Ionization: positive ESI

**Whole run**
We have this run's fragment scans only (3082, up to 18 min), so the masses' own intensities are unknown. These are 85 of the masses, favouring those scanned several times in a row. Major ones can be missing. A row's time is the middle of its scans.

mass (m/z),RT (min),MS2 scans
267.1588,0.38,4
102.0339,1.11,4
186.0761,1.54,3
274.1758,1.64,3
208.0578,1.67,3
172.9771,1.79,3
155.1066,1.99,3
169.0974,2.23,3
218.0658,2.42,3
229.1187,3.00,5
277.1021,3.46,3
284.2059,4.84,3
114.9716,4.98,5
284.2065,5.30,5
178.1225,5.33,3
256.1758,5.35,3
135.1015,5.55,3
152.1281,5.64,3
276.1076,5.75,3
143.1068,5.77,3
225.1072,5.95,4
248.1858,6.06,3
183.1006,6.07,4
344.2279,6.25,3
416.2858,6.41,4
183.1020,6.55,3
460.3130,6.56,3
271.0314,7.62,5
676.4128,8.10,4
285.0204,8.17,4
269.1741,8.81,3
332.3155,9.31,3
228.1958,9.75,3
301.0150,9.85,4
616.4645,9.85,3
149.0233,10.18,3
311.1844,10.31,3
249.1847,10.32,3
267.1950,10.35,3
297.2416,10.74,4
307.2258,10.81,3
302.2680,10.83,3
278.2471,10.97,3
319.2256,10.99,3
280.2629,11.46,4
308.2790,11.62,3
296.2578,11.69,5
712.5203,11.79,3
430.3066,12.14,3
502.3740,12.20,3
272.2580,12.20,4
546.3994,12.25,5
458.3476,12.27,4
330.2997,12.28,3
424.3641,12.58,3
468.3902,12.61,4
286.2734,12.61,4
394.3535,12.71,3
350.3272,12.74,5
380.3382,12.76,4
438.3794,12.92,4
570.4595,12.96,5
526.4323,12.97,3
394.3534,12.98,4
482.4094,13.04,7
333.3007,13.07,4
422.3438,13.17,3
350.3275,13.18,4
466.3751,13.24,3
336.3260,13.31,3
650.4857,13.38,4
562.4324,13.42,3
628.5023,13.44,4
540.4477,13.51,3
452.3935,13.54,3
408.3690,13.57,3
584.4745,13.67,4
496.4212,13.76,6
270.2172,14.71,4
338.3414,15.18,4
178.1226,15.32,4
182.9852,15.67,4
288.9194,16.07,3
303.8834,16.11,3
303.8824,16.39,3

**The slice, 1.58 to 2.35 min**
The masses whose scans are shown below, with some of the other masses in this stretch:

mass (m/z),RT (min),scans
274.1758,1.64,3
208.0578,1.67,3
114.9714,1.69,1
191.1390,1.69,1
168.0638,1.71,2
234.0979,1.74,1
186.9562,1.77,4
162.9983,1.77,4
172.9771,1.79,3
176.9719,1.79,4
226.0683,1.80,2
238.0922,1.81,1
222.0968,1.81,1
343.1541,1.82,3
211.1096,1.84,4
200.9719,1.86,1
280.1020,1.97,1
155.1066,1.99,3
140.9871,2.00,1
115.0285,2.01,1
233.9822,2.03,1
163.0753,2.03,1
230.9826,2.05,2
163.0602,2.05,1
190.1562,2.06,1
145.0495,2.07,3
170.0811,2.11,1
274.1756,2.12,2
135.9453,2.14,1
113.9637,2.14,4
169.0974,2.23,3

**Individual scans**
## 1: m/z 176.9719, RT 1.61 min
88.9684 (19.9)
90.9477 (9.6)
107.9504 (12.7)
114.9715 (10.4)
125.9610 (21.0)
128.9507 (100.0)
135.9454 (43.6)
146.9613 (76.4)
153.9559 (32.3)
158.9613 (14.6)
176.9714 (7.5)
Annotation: Reads as inorganic or metal-containing ion. (p = 0.80)

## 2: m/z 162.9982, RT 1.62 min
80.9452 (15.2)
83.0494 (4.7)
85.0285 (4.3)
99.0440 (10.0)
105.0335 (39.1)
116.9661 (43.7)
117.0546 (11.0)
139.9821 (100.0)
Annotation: Reads as inorganic or metal-containing ion. (p = 0.80)

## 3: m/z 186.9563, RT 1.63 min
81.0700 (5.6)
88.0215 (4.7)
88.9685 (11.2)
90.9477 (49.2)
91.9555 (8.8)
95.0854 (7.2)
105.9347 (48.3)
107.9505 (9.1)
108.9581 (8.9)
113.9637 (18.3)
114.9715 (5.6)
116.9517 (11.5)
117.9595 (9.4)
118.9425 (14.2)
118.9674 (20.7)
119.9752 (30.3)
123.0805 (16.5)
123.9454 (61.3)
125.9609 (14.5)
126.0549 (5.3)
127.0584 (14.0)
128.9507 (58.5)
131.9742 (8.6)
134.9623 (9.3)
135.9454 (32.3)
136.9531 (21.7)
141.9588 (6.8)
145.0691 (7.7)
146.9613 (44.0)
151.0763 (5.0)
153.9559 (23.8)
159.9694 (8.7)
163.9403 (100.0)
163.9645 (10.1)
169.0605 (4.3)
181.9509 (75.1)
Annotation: Reads as inorganic or metal-containing ion. (p = 0.80)

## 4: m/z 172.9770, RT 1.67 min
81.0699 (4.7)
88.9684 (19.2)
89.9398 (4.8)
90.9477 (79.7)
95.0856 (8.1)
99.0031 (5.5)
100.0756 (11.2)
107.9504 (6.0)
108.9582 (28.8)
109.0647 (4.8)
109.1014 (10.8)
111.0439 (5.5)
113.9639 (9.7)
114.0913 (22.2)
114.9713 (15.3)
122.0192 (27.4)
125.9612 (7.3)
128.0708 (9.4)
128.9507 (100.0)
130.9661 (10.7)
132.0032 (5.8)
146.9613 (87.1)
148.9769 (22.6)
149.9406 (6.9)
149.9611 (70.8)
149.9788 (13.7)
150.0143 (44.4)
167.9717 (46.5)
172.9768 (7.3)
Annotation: Reads as inorganic or metal-containing ion. This scan alone may not settle the call. (p = 0.78)

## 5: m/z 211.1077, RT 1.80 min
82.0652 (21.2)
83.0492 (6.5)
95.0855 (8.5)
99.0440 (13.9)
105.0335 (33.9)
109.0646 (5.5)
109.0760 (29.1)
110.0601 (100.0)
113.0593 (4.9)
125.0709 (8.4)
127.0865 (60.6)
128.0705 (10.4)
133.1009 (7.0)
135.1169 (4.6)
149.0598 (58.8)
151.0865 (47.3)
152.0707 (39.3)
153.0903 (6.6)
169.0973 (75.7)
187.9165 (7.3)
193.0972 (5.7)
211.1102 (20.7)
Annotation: Composition C10H15N2O3+; not identified further. (p = 0.97).
Peaks:
82.0652: C5H8N+ loss of C5H7NO3
83.0492: C5H7O+ loss of C5H8N2O2
95.0855: C7H11+ loss of C3H4N2O3
99.0440: C5H7O2+ loss of C5H8N2O
105.0335: C7H5O+ loss of C3H10N2O2
109.0646: C7H9O+ loss of C3H6N2O2
109.0760: C6H9N2+ loss of C4H6O3
110.0601: C6H8NO+ loss of C4H7NO2
113.0593: C6H9O2+ loss of C4H6N2O
125.0709: C6H9N2O+ loss of C4H6O2
127.0865: C6H11N2O+ loss of C4H4O2
128.0705: C6H10NO2+ loss of C4H5NO
149.0598: C9H9O2+ loss of CH6N2O
151.0865: C8H11N2O+ loss of C2H4O2
152.0707: C8H10NO2+ loss of C2H5NO
169.0973: C8H13N2O2+ loss of C2H2O
193.0972: C10H13N2O2+ loss of H2O
211.1102: C10H15N2O3+ precursor

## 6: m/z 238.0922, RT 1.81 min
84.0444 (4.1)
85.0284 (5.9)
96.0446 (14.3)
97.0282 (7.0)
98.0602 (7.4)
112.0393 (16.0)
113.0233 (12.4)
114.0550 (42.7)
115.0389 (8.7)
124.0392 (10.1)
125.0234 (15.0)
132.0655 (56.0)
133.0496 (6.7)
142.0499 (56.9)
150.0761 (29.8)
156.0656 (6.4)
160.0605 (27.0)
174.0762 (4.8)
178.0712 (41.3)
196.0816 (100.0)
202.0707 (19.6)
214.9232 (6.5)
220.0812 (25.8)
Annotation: Ion C8H16NO7+, likely [M+H]+ of C8H15NO7; structure open. (p = 0.99). Class: Carboxylic acids and derivatives.
Peaks:
84.0444: C4H6NO+ loss of C4H10O6
85.0284: C4H5O2+ loss of C4H11NO5
96.0446: C5H6NO+
97.0282: C5H5O2+
98.0602: C5H8NO+ loss of C3H8O6
112.0393: C5H6NO2+
113.0233: C5H5O3+
114.0550: C5H8NO2+ loss of C3H8O5
115.0389: C5H7O3+ loss of C3H9NO4
124.0392: C6H6NO2+
125.0234: C6H5O3+
132.0655: C5H10NO3+ loss of C3H6O4
133.0496: C5H9O4+ loss of C3H7NO3
142.0499: C6H8NO3+
150.0761: C5H12NO4+ loss of C3H4O3
156.0656: C7H10NO3+
160.0605: C6H10NO4+ loss of C2H6O3
174.0762: C7H12NO4+ loss of CH2O2 + H2O
178.0712: C6H12NO5+ loss of C2H4O2
196.0816: C6H14NO6+ loss of C2H2O
202.0707: C8H12NO5+ loss of 2 H2O
220.0812: C8H14NO6+ loss of H2O
Candidates for C8H15NO7 [M+H]+, with the chance of each:
N-acetyl-glucosaminic acid, CC(=O)NC(C(=O)O)C(O)C(O)C(O)CO (27%)
CC(=O)OC(C(N)C(=O)O)C(O)C(O)CO (in silico) (4%)
CC(=O)OC(C(O)CO)C(O)C(N)C(=O)O (in silico) (4%)
something else (65%)

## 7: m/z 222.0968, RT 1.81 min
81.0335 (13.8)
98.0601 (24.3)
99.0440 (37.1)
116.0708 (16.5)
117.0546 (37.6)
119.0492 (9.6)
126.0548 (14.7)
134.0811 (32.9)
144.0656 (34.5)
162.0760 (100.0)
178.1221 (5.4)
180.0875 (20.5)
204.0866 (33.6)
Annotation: Ion C8H16NO6+, likely [M+H]+ of C8H15NO6; structure open. (p = 0.99). Class: Carboxylic acids and derivatives.
Peaks:
81.0335: C5H5O+
98.0601: C5H8NO+ loss of C3H8O5
99.0440: C5H7O2+ loss of C3H9NO4
116.0708: C5H10NO2+ loss of C3H6O4
117.0546: C5H9O3+ loss of C3H7NO3
126.0548: C6H8NO2+
134.0811: C5H12NO3+ loss of C3H4O3
144.0656: C6H10NO3+ loss of C2H6O3
162.0760: C6H12NO4+ loss of C2H4O2
180.0875: C6H14NO5+ loss of C2H2O
204.0866: C8H14NO5+ loss of H2O
Candidates for C8H15NO6 [M+H]+, with the chance of each:
CC(=O)NC(CC(O)C(O)CO)C(=O)O (in silico) (18%)
something else (82%)

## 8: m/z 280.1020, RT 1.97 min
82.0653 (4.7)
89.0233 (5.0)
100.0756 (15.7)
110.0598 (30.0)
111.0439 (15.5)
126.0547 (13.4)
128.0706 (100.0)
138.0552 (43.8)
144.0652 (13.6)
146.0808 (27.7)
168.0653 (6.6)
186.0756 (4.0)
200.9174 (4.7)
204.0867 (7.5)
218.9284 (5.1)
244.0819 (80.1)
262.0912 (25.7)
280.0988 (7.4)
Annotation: Ion formula probably C10H18NO8+. (p = 0.79).
Peaks:
82.0653: C5H8N+ loss of C5H10O8
89.0233: C3H5O3+ loss of C7H13NO5
100.0756: C5H10NO+ loss of C5H8O7
110.0598: C6H8NO+ loss of C4H10O7
111.0439: C6H7O2+ loss of C4H11NO6
126.0547: C6H8NO2+ loss of C4H10O6
128.0706: C6H10NO2+ loss of C4H8O6
138.0552: C7H8NO2+
144.0652: C6H10NO3+ loss of C4H8O5
146.0808: C6H12NO3+ loss of C4H6O5
168.0653: C8H10NO3+
186.0756: C8H12NO4+ loss of C2H6O4
204.0867: C8H14NO5+ loss of C2H4O3
244.0819: C10H14NO6+ loss of 2 H2O
262.0912: C10H16NO7+ loss of H2O

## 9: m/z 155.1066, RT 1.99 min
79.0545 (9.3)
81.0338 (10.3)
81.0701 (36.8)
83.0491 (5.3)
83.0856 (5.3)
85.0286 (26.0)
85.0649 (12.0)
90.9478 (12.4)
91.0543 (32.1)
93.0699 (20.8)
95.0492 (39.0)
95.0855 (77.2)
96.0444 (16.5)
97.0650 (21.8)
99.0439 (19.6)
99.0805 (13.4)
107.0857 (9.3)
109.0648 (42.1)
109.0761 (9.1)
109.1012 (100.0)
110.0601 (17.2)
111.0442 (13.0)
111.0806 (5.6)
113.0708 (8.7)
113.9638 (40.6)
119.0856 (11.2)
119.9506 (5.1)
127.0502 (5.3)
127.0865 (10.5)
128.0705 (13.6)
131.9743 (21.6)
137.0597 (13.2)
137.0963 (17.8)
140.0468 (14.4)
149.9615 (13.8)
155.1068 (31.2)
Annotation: Ion C9H15O2+, likely [M+H]+ of C9H14O2; structure open. (p = 0.82).
Peaks:
79.0545: C6H7+ loss of C3H8O2
81.0338: C5H5O+ loss of C4H10O
81.0701: C6H9+ loss of C3H6O2
83.0491: C5H7O+ loss of C4H8O
83.0856: C6H11+ loss of C3H4O2
85.0286: C4H5O2+ loss of C5H10
85.0649: C5H9O+ loss of C4H6O
91.0543: C7H7+
93.0699: C7H9+ loss of C2H6O2
95.0492: C6H7O+ loss of C3H8O
95.0855: C7H11+ loss of C2H4O2
97.0650: C6H9O+ loss of C3H6O
99.0439: C5H7O2+ loss of C4H8
99.0805: C6H11O+ loss of C3H4O
107.0857: C8H11+ loss of CH4O2
109.0648: C7H9O+ loss of C2H6O
109.1012: C8H13+ loss of CH2O2
111.0442: C6H7O2+ loss of C3H8
111.0806: C7H11O+ loss of C2H4O
119.0856: C9H11+ loss of 2 H2O
137.0963: C9H13O+ loss of H2O
155.1068: C9H15O2+ precursor
Candidates for C9H14O2 [M+H]+, with the chance of each:
4-Oxo-2-nonenal, CCCCCC(=O)C=CC=O (6%)
5-pentyl-3H-furan-2-one, CCCCCC1=CCC(=O)O1 (6%)
2-propan-2-ylcyclohexane-1,4-dione, CC(C)C1CC(=O)CCC1=O (3%)
something else (85%)

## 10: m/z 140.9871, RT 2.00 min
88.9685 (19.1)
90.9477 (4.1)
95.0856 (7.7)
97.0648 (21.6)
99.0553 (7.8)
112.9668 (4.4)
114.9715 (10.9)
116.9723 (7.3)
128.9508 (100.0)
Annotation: Reads as inorganic or metal-containing ion. (p = 0.80)

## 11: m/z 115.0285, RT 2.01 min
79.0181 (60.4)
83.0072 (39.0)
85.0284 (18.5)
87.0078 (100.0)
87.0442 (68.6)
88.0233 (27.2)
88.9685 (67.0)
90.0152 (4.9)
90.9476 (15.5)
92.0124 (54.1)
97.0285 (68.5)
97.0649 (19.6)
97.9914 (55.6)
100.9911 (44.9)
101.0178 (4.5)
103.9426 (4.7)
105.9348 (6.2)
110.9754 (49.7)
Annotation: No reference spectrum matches. No confident formula. Small ions: 87.0078 C3H3O3+.

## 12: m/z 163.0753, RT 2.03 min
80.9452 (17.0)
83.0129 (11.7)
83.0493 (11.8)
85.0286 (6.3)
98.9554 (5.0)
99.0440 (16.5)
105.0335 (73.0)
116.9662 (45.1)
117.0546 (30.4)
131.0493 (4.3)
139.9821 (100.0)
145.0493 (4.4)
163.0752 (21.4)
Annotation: Ion formula probably C10H11O2+. Possibly formed in the source. Some main peaks are unassigned, so the spectrum may be mixed.

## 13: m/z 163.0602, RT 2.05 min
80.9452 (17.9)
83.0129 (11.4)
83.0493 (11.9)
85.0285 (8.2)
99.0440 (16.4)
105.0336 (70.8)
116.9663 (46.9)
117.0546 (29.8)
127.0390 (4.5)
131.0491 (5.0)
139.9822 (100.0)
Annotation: Composition C6H11O5+; not identified further. Some main peaks are unassigned, so the spectrum may be mixed.

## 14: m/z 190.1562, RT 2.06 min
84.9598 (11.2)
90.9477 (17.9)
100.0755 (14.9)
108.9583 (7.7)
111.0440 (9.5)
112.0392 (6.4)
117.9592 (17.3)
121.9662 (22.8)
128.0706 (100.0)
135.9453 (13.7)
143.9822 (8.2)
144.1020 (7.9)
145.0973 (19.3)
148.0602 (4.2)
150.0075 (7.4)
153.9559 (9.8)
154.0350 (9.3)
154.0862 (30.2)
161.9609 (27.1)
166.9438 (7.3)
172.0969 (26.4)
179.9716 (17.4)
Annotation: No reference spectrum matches. No confident formula. Mass differences fit C2H7N to 145.0973. Small ions: 145.0973 C6H13N2O2+.

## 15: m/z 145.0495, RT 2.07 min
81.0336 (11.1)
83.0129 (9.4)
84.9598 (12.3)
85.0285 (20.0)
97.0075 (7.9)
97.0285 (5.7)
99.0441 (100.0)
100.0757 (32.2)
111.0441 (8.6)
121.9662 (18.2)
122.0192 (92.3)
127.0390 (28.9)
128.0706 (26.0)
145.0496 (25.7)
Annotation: Composition C6H9O4+; not identified further. This scan alone may not settle the call.

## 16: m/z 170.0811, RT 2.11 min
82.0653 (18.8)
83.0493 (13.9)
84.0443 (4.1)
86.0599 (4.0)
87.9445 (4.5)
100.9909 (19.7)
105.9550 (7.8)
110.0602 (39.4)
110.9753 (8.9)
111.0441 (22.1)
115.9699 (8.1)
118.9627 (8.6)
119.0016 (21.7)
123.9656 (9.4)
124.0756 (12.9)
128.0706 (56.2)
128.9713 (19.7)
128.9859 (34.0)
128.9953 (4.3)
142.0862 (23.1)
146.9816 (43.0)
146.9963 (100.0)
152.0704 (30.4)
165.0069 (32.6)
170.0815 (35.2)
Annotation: Ion C8H12NO3+, likely [M+H]+ of C8H11NO3; structure open.

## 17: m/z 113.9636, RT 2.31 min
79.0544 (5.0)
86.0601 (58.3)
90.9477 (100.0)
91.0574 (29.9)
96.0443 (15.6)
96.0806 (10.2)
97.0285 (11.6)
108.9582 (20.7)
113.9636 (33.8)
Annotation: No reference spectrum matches. No confident formula.

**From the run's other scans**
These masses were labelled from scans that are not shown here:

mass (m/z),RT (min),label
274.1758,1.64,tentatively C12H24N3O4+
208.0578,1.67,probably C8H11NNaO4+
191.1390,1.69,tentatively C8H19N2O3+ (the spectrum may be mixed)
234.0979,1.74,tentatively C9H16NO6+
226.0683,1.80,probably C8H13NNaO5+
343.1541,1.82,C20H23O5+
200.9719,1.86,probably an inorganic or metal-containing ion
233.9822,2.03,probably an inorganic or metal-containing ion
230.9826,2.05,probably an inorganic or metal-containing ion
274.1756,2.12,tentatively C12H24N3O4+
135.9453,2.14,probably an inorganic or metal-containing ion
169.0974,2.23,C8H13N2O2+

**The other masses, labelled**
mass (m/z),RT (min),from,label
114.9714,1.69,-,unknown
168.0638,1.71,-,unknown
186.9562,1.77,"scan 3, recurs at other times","probably an inorganic or metal-containing ion (perhaps background, or a peak's tail)"
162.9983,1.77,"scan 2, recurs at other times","probably an inorganic or metal-containing ion (perhaps background, or a peak's tail)"
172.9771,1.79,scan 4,probably an inorganic or metal-containing ion
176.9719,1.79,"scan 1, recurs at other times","probably an inorganic or metal-containing ion (perhaps background, or a peak's tail)"
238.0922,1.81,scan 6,probably C8H15NO7 [M+H]+
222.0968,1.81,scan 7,probably C8H15NO6 [M+H]+
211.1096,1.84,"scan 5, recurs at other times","C10H15N2O3+ (perhaps background, or a peak's tail)"
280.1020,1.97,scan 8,tentatively C10H18NO8+
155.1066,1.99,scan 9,probably C9H14O2 [M+H]+
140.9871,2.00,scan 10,probably an inorganic or metal-containing ion
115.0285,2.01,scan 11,unknown
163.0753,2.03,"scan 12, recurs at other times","tentatively C10H11O2+ (the spectrum may be mixed) (perhaps background, or a peak's tail)"
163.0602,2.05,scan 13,probably C6H11O5+ (the spectrum may be mixed)
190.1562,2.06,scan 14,unknown
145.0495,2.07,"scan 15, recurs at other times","probably C6H9O4+ (perhaps background, or a peak's tail)"
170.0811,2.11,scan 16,probably C8H11NO3 [M+H]+
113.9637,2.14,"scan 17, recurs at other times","unknown (perhaps background, or a peak's tail)"